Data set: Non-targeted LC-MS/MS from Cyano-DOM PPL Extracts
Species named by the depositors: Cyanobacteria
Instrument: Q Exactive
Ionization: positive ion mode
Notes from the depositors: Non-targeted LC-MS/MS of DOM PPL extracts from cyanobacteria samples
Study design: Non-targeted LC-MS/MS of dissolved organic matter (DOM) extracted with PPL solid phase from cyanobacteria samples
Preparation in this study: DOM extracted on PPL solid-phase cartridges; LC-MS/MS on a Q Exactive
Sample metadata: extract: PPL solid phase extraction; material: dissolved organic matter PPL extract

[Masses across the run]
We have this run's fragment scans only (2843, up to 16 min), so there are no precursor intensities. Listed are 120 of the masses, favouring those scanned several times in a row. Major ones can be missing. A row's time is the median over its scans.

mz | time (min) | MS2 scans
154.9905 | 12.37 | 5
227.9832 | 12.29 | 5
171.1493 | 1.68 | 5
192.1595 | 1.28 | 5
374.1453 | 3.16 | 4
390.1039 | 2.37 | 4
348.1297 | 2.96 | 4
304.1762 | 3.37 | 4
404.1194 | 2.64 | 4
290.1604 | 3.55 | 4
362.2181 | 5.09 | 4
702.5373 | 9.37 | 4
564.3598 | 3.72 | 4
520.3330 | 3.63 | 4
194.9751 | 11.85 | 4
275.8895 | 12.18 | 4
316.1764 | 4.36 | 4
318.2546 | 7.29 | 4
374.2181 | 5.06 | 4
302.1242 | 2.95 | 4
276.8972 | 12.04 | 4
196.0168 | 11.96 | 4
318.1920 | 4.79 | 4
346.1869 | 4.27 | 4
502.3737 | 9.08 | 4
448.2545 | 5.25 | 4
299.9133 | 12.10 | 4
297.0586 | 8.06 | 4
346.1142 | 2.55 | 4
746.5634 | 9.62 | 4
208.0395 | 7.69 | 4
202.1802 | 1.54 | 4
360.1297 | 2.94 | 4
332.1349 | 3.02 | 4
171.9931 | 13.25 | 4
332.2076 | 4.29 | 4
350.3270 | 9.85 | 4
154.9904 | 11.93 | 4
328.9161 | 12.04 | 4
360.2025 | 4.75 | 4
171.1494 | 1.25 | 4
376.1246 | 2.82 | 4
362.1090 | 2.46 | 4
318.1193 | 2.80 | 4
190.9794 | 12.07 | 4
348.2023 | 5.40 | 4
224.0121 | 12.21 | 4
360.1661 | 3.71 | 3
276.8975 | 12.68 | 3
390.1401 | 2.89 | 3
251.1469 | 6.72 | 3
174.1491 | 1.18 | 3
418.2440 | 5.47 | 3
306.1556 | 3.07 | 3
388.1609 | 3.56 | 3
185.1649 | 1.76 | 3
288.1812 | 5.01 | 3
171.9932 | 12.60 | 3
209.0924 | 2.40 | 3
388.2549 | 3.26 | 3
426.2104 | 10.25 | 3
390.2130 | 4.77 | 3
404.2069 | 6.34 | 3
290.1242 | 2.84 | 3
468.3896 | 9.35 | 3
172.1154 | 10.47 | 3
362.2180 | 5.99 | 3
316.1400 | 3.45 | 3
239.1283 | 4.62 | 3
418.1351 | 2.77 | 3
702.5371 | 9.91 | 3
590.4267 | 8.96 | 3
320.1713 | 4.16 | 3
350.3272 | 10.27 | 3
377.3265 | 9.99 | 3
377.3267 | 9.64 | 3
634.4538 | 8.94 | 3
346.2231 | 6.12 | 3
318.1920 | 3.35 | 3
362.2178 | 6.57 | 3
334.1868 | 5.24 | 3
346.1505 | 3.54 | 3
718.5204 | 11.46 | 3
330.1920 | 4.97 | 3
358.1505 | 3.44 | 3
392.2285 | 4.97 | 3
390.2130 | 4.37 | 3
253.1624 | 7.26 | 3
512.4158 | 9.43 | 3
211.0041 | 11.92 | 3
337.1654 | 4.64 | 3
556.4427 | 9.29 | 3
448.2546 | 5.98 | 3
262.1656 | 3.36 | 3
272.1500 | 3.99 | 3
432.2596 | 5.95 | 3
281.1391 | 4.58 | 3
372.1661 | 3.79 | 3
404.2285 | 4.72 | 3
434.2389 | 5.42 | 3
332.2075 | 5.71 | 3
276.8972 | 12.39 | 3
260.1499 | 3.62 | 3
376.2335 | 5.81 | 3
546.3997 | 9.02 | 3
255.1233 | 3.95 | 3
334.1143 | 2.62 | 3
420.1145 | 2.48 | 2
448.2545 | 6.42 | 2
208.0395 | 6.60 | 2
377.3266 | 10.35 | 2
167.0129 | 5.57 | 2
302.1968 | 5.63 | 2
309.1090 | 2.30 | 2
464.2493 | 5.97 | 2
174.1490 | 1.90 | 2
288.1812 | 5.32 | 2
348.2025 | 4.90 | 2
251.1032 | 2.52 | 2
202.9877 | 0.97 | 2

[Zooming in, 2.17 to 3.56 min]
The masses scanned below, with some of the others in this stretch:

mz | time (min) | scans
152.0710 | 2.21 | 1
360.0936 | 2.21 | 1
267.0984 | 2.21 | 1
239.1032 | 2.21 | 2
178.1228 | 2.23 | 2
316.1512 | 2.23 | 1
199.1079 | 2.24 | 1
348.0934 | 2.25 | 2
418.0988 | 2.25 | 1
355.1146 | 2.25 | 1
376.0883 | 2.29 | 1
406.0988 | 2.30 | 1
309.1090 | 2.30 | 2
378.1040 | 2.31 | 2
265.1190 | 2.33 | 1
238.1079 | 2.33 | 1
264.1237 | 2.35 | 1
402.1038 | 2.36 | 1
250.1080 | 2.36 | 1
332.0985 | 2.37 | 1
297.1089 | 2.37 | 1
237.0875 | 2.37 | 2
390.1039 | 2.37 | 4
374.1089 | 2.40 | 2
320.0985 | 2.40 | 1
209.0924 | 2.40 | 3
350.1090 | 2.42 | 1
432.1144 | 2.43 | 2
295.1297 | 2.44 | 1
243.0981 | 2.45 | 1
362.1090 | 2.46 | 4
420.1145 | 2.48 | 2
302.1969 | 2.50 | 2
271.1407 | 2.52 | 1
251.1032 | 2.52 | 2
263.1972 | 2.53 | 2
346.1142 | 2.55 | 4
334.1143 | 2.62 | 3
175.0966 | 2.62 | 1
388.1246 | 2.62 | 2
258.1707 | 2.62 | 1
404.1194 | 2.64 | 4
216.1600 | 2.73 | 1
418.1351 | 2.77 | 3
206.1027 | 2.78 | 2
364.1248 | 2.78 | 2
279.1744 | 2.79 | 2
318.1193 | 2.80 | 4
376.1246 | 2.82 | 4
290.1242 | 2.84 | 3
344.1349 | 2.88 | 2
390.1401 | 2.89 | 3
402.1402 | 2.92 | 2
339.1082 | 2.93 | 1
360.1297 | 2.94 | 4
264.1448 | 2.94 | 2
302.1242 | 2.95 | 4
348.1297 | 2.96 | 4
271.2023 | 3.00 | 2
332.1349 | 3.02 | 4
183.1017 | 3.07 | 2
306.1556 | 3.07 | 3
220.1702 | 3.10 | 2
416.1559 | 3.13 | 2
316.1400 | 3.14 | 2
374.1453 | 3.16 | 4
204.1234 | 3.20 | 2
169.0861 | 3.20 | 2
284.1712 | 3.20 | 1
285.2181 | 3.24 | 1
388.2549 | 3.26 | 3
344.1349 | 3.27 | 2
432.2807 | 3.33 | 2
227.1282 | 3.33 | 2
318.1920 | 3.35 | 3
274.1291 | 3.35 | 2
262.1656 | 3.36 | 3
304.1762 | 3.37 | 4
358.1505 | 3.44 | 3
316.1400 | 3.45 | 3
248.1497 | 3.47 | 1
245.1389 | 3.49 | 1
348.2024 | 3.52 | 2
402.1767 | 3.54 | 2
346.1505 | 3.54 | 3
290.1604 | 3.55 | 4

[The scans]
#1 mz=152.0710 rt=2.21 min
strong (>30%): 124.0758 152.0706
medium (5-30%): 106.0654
Likely formula C8H9NO2 ([M+H]+, ion C8H10NO2+). (p = 0.93). Class: Pyridines and derivatives.
Annotated peaks: 152.0706 precursor | 124.0758 C7H10NO+ (loss of CO) | 106.0654 C7H8N+ (loss of CH2O2)

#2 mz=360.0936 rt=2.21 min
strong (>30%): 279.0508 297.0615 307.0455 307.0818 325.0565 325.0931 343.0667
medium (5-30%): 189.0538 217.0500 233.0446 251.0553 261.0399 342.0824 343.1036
The ion is C14H18NO10+. (p = 1.00).
Annotated peaks: 343.0667 C14H15O10+ (loss of NH3) | 342.0824 C14H16NO9+ (loss of H2O) | 325.0565 C14H13O9+ (loss of H2O + NH3) | 307.0455 C14H11O8+ (loss of 2 H2O + NH3) | 297.0615 C13H13O8+ (loss of CH5NO2) | 279.0508 C13H11O7+ | 261.0399 C13H9O6+ | 251.0553 C12H11O6+ | 233.0446 C12H9O5+ | 217.0500 C12H9O4+ | 189.0538 C11H9O3+

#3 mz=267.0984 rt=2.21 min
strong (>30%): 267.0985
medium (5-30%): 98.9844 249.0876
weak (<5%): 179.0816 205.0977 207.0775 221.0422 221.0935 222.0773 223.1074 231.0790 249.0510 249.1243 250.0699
Likely formula C12H14N2O5 ([M+H]+, ion C12H15N2O5+). (p = 0.70).
Annotated peaks: 267.0985 precursor | 249.0876 C12H13N2O4+ (loss of H2O) | 223.1074 C11H15N2O3+ (loss of CO2) | 207.0775 C10H11N2O3+ (loss of C2H4O2) | 205.0977 C11H13N2O2+ (loss of CH2O3) | 179.0816 C9H11N2O2+ (loss of C3H4O3)

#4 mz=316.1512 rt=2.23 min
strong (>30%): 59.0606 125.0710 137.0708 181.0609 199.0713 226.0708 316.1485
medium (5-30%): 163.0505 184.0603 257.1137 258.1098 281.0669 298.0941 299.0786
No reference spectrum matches. Candidate ion formulas, none certain: C13H22N3O6+ 0.80. Top candidate: [M+H]+ of C13H21N3O6. If C13H22N3O6+: assigned ions: 257.1137 C11H17N2O5+, 226.0708 C10H12NO5+, 199.0713 C8H11N2O4+, 184.0603 C8H10NO4+, 181.0609 C8H9N2O3+, 163.0505 C8H7N2O2+, 137.0708 C7H9N2O+, 125.0710 C6H9N2O+, 59.0606 C2H7N2+.

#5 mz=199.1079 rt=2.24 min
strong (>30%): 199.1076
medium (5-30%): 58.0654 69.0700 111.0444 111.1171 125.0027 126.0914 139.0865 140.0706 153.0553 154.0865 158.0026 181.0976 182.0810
Likely formula C9H14N2O3 ([M+H]+, ion C9H15N2O3+). (p = 0.71).
Annotated peaks: 199.1076 precursor | 182.0810 C9H12NO3+ (loss of NH3) | 181.0976 C9H13N2O2+ (loss of H2O) | 154.0865 C8H12NO2+ (loss of CH3NO) | 153.0553 C8H9O3+ (loss of CH6N2) | 140.0706 C7H10NO2+ (loss of C2H5NO) | 139.0865 C7H11N2O+ (loss of C2H4O2) | 126.0914 C7H12NO+ (loss of C2H3NO2) | 111.1171 C8H15+ (loss of CN2O3) | 111.0444 C6H7O2+ (loss of C3H8N2O) | 69.0700 C5H9+ | 58.0654 C3H8N+

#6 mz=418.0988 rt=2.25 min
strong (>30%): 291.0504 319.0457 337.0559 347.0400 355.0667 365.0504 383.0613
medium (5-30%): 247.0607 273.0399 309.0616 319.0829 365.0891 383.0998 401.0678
Likely formula C16H16O12 ([M+NH4]+, ion C16H20NO12+). (p = 0.98).
Annotated peaks: 383.0613 C16H15O11+ (loss of H2O + NH3) | 365.0504 C16H13O10+ (loss of 2 H2O + NH3) | 355.0667 C15H15O10+ (loss of CH5NO2) | 347.0400 C16H11O9+ | 337.0559 C15H13O9+ | 319.0457 C15H11O8+ | 309.0616 C14H13O8+ | 291.0504 C14H11O7+ | 273.0399 C14H9O6+ | 247.0607 C13H11O5+

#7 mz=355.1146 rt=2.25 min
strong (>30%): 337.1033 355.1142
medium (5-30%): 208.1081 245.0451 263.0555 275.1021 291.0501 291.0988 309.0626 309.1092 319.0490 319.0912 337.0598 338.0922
Likely formula C15H18N2O8 ([M+H]+, ion C15H19N2O8+). (p = 0.71).
Annotated peaks: 355.1142 precursor | 337.1033 C15H17N2O7+ (loss of H2O) | 319.0912 C15H15N2O6+ (loss of 2 H2O) | 309.1092 C14H17N2O6+ (loss of CH2O2) | 291.0988 C14H15N2O5+ (loss of CH2O2 + H2O) | 291.0501 C14H11O7+ | 275.1021 C14H15N2O4+ (loss of CH4O4) | 263.0555 C13H11O6+ (loss of C2H8N2O2) | 245.0451 C13H9O5+

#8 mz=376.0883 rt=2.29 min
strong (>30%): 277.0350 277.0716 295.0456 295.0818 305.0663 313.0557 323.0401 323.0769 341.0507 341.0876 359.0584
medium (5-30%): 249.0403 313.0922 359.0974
Likely formula C14H14O11 ([M+NH4]+, ion C14H18NO11+). (p = 0.99).
Annotated peaks: 341.0507 C14H13O10+ (loss of H2O + NH3) | 323.0401 C14H11O9+ (loss of 2 H2O + NH3) | 313.0557 C13H13O9+ (loss of CH5NO2) | 295.0456 C13H11O8+ | 277.0350 C13H9O7+ | 249.0403 C12H9O6+

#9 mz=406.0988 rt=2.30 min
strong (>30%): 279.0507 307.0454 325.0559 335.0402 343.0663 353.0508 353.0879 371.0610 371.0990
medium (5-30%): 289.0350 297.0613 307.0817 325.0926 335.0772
Likely formula C15H16O12 ([M+NH4]+, ion C15H20NO12+). (p = 0.99). Class: Carboxylic acids and derivatives.
Annotated peaks: 371.0610 C15H15O11+ (loss of H2O + NH3) | 353.0508 C15H13O10+ (loss of 2 H2O + NH3) | 343.0663 C14H15O10+ (loss of CH5NO2) | 335.0402 C15H11O9+ | 325.0559 C14H13O9+ | 307.0454 C14H11O8+ | 297.0613 C13H13O8+ | 289.0350 C14H9O7+ | 279.0507 C13H11O7+

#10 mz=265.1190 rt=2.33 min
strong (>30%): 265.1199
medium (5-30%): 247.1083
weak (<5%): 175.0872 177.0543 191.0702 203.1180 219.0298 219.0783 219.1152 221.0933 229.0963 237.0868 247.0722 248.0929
The ion is C13H17N2O4+. (p = 0.99).
Annotated peaks: 265.1199 precursor | 248.0929 C13H14NO4+ (loss of NH3) | 247.1083 C13H15N2O3+ (loss of H2O) | 237.0868 C11H13N2O4+ (loss of C2H4) | 229.0963 C13H13N2O2+ (loss of 2 H2O) | 203.1180 C12H15N2O+ (loss of CH2O3) | 191.0702 C11H11O3+ (loss of C2H6N2O) | 177.0543 C10H9O3+ (loss of C3H8N2O) | 175.0872 C10H11N2O+ (loss of C3H6O3)

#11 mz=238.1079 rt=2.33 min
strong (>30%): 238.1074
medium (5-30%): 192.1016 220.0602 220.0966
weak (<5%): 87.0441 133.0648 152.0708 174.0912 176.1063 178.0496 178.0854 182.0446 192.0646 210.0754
Likely formula C12H15NO4 ([M+H]+, ion C12H16NO4+). (p = 0.85).
Annotated peaks: 238.1074 precursor | 220.0966 C12H14NO3+ (loss of H2O) | 210.0754 C10H12NO4+ (loss of C2H4) | 192.1016 C11H14NO2+ (loss of CH2O2) | 182.0446 C8H8NO4+ (loss of C4H8) | 178.0854 C10H12NO2+ (loss of C2H4O2) | 178.0496 C9H8NO3+ (loss of C3H8O) | 176.1063 C11H14NO+ (loss of CH2O3) | 174.0912 C11H12NO+ (loss of CH2O2 + H2O) | 152.0708 C8H10NO2+ (loss of C4H6O2) | 133.0648 C9H9O+ | 87.0441 C4H7O2+

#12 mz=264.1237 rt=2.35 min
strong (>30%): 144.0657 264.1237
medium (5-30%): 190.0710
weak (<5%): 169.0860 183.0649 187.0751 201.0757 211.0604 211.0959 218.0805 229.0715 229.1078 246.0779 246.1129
Likely formula C14H17NO4 ([M+H]+, ion C14H18NO4+). (p = 0.80).
Annotated peaks: 264.1237 precursor | 246.1129 C14H16NO3+ (loss of H2O) | 218.0805 C12H12NO3+ (loss of C2H6O) | 211.0959 C11H15O4+ (loss of C3H3N) | 187.0751 C12H11O2+ (loss of C2H7NO2) | 183.0649 C9H11O4+ (loss of C5H7N) | 169.0860 C9H13O3+ (loss of C5H5NO) | 144.0657 C6H10NO3+

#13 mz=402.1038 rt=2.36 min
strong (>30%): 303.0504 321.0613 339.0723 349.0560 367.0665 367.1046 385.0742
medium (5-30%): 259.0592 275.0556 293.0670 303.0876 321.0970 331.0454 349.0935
The ion is C16H20NO11+. (p = 1.00).
Annotated peaks: 367.0665 C16H15O10+ (loss of H2O + NH3) | 349.0560 C16H13O9+ (loss of 2 H2O + NH3) | 339.0723 C15H15O9+ (loss of CH5NO2) | 331.0454 C16H11O8+ | 321.0613 C15H13O8+ | 303.0504 C15H11O7+ | 293.0670 C14H13O7+ | 275.0556 C14H11O6+ | 259.0592 C14H11O5+

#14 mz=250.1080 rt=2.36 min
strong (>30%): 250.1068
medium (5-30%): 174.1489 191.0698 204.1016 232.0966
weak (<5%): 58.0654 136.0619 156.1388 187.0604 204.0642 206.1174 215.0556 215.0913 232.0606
The ion is C13H16NO4+. (p = 0.91).
Annotated peaks: 250.1068 precursor | 232.0966 C13H14NO3+ (loss of H2O) | 206.1174 C12H16NO2+ (loss of CO2) | 204.1016 C12H14NO2+ (loss of CH2O2) | 191.0698 C11H11O3+ (loss of C2H5NO) | 58.0654 C3H8N+

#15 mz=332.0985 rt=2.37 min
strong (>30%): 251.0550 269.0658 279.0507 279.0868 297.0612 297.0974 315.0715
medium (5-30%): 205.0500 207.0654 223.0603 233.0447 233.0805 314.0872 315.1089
The ion is C13H18NO9+. (p = 0.91).
Annotated peaks: 315.0715 C13H15O9+ (loss of NH3) | 314.0872 C13H16NO8+ (loss of H2O) | 297.0612 C13H13O8+ (loss of H2O + NH3) | 279.0507 C13H11O7+ (loss of 2 H2O + NH3) | 269.0658 C12H13O7+ (loss of CH5NO2) | 251.0550 C12H11O6+ | 233.0447 C12H9O5+ | 223.0603 C11H11O5+ | 207.0654 C11H11O4+ | 205.0500 C11H9O4+

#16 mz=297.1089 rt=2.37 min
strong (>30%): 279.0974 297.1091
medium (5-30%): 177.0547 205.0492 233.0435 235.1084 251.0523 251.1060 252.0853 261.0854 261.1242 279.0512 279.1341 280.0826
The ion is C13H17N2O6+. (p = 0.98).
Annotated peaks: 297.1091 precursor | 280.0826 C13H14NO6+ (loss of NH3) | 279.0974 C13H15N2O5+ (loss of H2O) | 235.1084 C12H15N2O3+ (loss of CH2O3) | 205.0492 C11H9O4+ (loss of C2H8N2O2) | 177.0547 C10H9O3+

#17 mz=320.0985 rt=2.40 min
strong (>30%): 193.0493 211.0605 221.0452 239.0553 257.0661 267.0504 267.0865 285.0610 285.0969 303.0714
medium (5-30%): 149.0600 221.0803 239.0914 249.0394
Likely formula C12H14O9 ([M+NH4]+, ion C12H18NO9+). (p = 0.97).
Annotated peaks: 303.0714 C12H15O9+ (loss of NH3) | 285.0610 C12H13O8+ (loss of H2O + NH3) | 267.0504 C12H11O7+ (loss of 2 H2O + NH3) | 257.0661 C11H13O7+ (loss of CH5NO2) | 249.0394 C12H9O6+ | 239.0553 C11H11O6+ | 221.0452 C11H9O5+ | 211.0605 C10H11O5+ | 193.0493 C10H9O4+ | 149.0600 C9H9O2+

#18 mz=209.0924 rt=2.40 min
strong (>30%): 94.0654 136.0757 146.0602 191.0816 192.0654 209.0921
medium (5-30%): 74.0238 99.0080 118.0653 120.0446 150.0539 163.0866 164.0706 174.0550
C10H12N2O3, [M+H]+: Kynurenine or an isomer (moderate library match). C(=O)(CC(N)C(=O)O)c1ccccc1N. (Organooxygen compounds).
Annotated peaks: 209.0921 precursor | 192.0654 C10H10NO3+ (loss of NH3) | 174.0550 C10H8NO2+ (loss of H2O + NH3) | 164.0706 C9H10NO2+ (loss of CH3NO) | 163.0866 C9H11N2O+ (loss of CH2O2) | 146.0602 C9H8NO+ (loss of CH5NO2) | 136.0757 C8H10NO+ (loss of C2H3NO2) | 120.0446 C7H6NO+ (loss of C3H7NO2) | 118.0653 C8H8N+ (loss of C2H5NO3) | 99.0080 C4H3O3+ | 94.0654 C6H8N+ | 74.0238 C2H4NO2+

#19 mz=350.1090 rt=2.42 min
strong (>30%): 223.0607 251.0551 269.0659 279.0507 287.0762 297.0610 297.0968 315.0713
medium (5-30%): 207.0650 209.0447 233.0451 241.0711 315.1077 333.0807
The ion is C13H20NO10+. (p = 0.99).
Annotated peaks: 333.0807 C13H17O10+ (loss of NH3) | 315.0713 C13H15O9+ (loss of H2O + NH3) | 297.0610 C13H13O8+ (loss of 2 H2O + NH3) | 287.0762 C12H15O8+ (loss of CH5NO2) | 279.0507 C13H11O7+ | 269.0659 C12H13O7+ | 251.0551 C12H11O6+ | 241.0711 C11H13O6+ | 233.0451 C12H9O5+ | 223.0607 C11H11O5+ | 209.0447 C10H9O5+ | 207.0650 C11H11O4+

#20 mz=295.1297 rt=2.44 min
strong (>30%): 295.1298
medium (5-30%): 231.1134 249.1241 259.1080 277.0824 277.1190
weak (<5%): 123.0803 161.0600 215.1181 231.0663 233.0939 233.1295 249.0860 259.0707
The ion is C14H19N2O5+. (p = 1.00).
Annotated peaks: 295.1298 precursor | 277.1190 C14H17N2O4+ (loss of H2O) | 259.1080 C14H15N2O3+ (loss of 2 H2O) | 249.1241 C13H17N2O3+ (loss of CH2O2) | 249.0860 C12H13N2O4+ (loss of C2H6O) | 233.1295 C13H17N2O2+ (loss of CH2O3) | 231.1134 C13H15N2O2+ (loss of CH2O2 + H2O) | 231.0663 C13H11O4+ | 215.1181 C13H15N2O+ (loss of CH4O4) | 161.0600 C10H9O2+ | 123.0803 C8H11O+

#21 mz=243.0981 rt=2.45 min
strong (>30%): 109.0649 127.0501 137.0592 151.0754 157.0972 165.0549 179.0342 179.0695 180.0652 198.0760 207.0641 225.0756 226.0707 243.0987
Likely formula C10H14N2O5 ([M+H]+, ion C10H15N2O5+). (p = 1.00).
Annotated peaks: 243.0987 precursor | 226.0707 C10H12NO5+ (loss of NH3) | 198.0760 C9H12NO4+ (loss of CH3NO) | 180.0652 C9H10NO3+ (loss of CH5NO2) | 179.0342 C9H7O4+ | 165.0549 C9H9O3+ (loss of CH6N2O2) | 157.0972 C7H13N2O2+ (loss of C3H2O3) | 151.0754 C9H11O2+ (loss of CH4N2O3) | 137.0592 C8H9O2+ | 127.0501 C5H7N2O2+ | 109.0649 C7H9O+

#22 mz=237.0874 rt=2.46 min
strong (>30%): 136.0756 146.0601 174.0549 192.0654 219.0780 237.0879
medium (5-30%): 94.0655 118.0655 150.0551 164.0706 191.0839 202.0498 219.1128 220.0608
C11H12N2O4, [M+H]+: Formylkynurenine or an isomer (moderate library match). NC(CC(=O)c1ccccc1NC=O)C(=O)O. Compound class: Organic oxygen compounds > Organooxygen compounds.
Annotated peaks: 237.0879 precursor | 220.0608 C11H10NO4+ (loss of NH3) | 202.0498 C11H8NO3+ (loss of H2O + NH3) | 192.0654 C10H10NO3+ (loss of CH3NO) | 174.0549 C10H8NO2+ (loss of CH5NO2) | 164.0706 C9H10NO2+ (loss of C2H3NO2) | 150.0551 C8H8NO2+ (loss of C3H5NO2) | 146.0601 C9H8NO+ (loss of C2H5NO3) | 136.0756 C8H10NO+ | 118.0655 C8H8N+ | 94.0655 C6H8N+

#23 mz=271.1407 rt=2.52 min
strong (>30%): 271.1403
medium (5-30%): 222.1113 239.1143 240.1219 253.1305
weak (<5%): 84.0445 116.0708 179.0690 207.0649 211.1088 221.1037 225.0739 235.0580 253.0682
Likely formula C11H18N4O4 ([M+H]+, ion C11H19N4O4+). (p = 0.86).
Annotated peaks: 271.1403 precursor | 253.1305 C11H17N4O3+ (loss of H2O) | 240.1219 C10H16N4O3+• | 239.1143 C10H15N4O3+ (loss of CH4O) | 225.0739 C9H11N3O4+• | 222.1113 C10H14N4O2+• | 221.1037 C10H13N4O2+ | 211.1088 C10H15N2O3+ (loss of CH4N2O) | 207.0649 C9H9N3O3+• | 179.0690 C8H9N3O2+• | 116.0708 C5H10NO2+ | 84.0445 C4H6NO+

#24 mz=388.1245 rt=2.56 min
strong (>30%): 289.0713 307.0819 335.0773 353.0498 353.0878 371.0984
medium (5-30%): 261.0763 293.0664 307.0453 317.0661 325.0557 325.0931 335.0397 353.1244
Likely formula C16H18O10 ([M+NH4]+, ion C16H22NO10+). (p = 0.96).
Annotated peaks: 371.0984 C16H19O10+ (loss of NH3) | 353.0878 C16H17O9+ (loss of H2O + NH3) | 335.0773 C16H15O8+ (loss of 2 H2O + NH3) | 325.0931 C15H17O8+ (loss of CH5NO2) | 325.0557 C14H13O9+ | 317.0661 C16H13O7+ | 307.0819 C15H15O7+ | 307.0453 C14H11O8+ | 293.0664 C14H13O7+ | 289.0713 C15H13O6+ | 261.0763 C14H13O5+

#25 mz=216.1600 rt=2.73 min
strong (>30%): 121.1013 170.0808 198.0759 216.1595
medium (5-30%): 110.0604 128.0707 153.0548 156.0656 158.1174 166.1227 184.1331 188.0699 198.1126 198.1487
The ion is C11H22NO3+.

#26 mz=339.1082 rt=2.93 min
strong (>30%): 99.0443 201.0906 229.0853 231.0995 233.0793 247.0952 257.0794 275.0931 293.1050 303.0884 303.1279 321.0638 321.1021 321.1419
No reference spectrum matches. No formula scored well. Fragments with one fitting formula: 99.0443 C5H7O2+.

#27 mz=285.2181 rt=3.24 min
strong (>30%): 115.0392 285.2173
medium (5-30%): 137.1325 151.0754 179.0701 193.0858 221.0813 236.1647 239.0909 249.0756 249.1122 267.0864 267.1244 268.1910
Tentative composition C15H29N2O3+.

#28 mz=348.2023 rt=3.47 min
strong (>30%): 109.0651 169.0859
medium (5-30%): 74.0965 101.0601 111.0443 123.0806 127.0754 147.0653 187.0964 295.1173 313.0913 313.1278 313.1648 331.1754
Likely formula C16H26O7 ([M+NH4]+, ion C16H30NO7+). (p = 0.96).
Annotated peaks: 331.1754 C16H27O7+ (loss of NH3) | 313.1648 C16H25O6+ (loss of H2O + NH3) | 187.0964 C9H15O4+ | 169.0859 C9H13O3+ | 147.0653 C6H11O4+ | 127.0754 C7H11O2+ | 123.0806 C8H11O+ | 111.0443 C6H7O2+ | 109.0651 C7H9O+ | 101.0601 C5H9O2+

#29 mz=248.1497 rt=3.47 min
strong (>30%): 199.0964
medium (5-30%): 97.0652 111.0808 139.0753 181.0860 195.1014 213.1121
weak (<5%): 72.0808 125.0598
The ion is C11H22NO5+. (p = 1.00).
Annotated peaks: 213.1121 C11H17O4+ (loss of H2O + NH3) | 199.0964 C10H15O4+ | 195.1014 C11H15O3+ (loss of 2 H2O + NH3) | 181.0860 C10H13O3+ | 139.0753 C8H11O2+ | 125.0598 C7H9O2+ | 111.0808 C7H11O+ | 97.0652 C6H9O+

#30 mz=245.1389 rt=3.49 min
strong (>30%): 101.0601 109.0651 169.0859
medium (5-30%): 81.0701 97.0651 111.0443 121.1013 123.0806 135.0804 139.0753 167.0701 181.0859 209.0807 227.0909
The ion is C12H21O5+. (p = 0.98).
Annotated peaks: 181.0859 C10H13O3+ | 169.0859 C9H13O3+ (loss of C3H8O2) | 167.0701 C9H11O3+ | 139.0753 C8H11O2+ | 135.0804 C9H11O+ | 123.0806 C8H11O+ | 121.1013 C9H13+ | 111.0443 C6H7O2+ | 109.0651 C7H9O+ | 101.0601 C5H9O2+ | 97.0651 C6H9O+ | 81.0701 C6H9+

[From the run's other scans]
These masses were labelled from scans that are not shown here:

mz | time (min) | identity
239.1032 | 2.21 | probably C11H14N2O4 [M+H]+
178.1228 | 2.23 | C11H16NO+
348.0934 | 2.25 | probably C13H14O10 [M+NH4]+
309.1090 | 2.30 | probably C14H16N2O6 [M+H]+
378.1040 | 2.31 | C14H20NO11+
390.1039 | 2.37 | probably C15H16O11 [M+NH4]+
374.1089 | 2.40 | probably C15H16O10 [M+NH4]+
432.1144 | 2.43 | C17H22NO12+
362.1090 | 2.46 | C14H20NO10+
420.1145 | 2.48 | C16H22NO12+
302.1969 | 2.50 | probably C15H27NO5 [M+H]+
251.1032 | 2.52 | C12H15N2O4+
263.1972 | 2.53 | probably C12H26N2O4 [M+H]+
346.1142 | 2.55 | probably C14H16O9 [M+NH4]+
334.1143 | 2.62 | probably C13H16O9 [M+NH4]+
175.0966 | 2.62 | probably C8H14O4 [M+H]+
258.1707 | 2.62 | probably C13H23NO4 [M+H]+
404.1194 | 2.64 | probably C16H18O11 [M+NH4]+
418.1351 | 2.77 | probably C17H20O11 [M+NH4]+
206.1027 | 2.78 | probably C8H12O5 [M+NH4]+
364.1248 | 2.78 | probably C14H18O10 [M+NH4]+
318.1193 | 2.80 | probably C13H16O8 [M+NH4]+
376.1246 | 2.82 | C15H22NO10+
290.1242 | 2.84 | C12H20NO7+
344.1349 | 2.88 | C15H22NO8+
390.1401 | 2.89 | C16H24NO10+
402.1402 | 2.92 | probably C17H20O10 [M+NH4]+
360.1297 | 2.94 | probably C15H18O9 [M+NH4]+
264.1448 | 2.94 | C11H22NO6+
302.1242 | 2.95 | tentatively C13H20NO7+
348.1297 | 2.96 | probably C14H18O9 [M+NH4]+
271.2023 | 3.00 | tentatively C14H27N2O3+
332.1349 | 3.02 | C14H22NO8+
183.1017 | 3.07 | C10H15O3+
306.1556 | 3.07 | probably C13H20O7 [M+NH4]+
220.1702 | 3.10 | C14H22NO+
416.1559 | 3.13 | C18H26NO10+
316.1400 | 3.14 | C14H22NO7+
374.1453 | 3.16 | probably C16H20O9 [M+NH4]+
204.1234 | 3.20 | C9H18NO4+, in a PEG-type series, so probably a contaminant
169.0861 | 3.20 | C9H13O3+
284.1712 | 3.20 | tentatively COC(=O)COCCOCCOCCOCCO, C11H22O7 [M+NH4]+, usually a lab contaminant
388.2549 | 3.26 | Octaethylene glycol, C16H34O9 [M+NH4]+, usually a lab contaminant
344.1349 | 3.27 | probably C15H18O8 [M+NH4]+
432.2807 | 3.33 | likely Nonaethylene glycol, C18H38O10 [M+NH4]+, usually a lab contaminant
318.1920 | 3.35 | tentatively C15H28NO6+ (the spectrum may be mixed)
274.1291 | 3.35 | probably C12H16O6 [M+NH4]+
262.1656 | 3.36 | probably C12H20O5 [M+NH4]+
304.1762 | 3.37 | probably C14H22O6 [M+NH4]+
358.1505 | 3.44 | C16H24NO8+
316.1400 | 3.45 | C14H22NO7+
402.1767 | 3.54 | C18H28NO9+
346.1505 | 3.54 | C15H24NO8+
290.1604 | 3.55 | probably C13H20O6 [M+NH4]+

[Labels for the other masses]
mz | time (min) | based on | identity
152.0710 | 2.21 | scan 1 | probably C8H9NO2 [M+H]+
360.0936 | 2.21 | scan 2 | C14H18NO10+
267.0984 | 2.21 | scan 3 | probably C12H14N2O5 [M+H]+
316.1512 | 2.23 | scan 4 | not assigned
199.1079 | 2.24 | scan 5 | probably C9H14N2O3 [M+H]+
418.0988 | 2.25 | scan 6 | probably C16H16O12 [M+NH4]+
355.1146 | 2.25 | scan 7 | probably C15H18N2O8 [M+H]+
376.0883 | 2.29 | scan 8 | probably C14H14O11 [M+NH4]+
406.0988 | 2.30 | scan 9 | probably C15H16O12 [M+NH4]+
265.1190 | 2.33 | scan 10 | C13H17N2O4+
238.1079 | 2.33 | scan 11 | probably C12H15NO4 [M+H]+
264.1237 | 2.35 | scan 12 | probably C14H17NO4 [M+H]+
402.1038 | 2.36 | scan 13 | C16H20NO11+
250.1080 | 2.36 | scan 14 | C13H16NO4+
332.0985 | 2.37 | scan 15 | C13H18NO9+
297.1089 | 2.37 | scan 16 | C13H17N2O6+
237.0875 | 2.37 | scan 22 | tentatively Formylkynurenine or an isomer, C11H12N2O4 [M+H]+
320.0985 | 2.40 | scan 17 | probably C12H14O9 [M+NH4]+
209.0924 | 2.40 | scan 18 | tentatively Kynurenine or an isomer, C10H12N2O3 [M+H]+
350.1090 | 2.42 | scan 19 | C13H20NO10+
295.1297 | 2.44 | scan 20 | C14H19N2O5+
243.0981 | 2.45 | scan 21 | probably C10H14N2O5 [M+H]+
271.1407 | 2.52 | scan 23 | probably C11H18N4O4 [M+H]+
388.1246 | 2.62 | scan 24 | probably C16H18O10 [M+NH4]+
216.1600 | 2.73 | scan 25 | probably C11H22NO3+
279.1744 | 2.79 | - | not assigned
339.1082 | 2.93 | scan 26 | not assigned
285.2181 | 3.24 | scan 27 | tentatively C15H29N2O3+
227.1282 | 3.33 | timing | probably [M+H-H2O]+ of the molecule that gives 262.1656 (C12H20O5)
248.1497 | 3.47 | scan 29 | C11H22NO5+, in a PEG-type series, so probably a contaminant
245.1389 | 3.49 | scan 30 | C12H21O5+
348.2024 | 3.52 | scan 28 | probably C16H26O7 [M+NH4]+

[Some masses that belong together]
- At 3.36 min, 2 masses probably come from one molecule, C12H20O5: 262.1656 [M+NH4]+ and 227.1282 [M+H-H2O]+.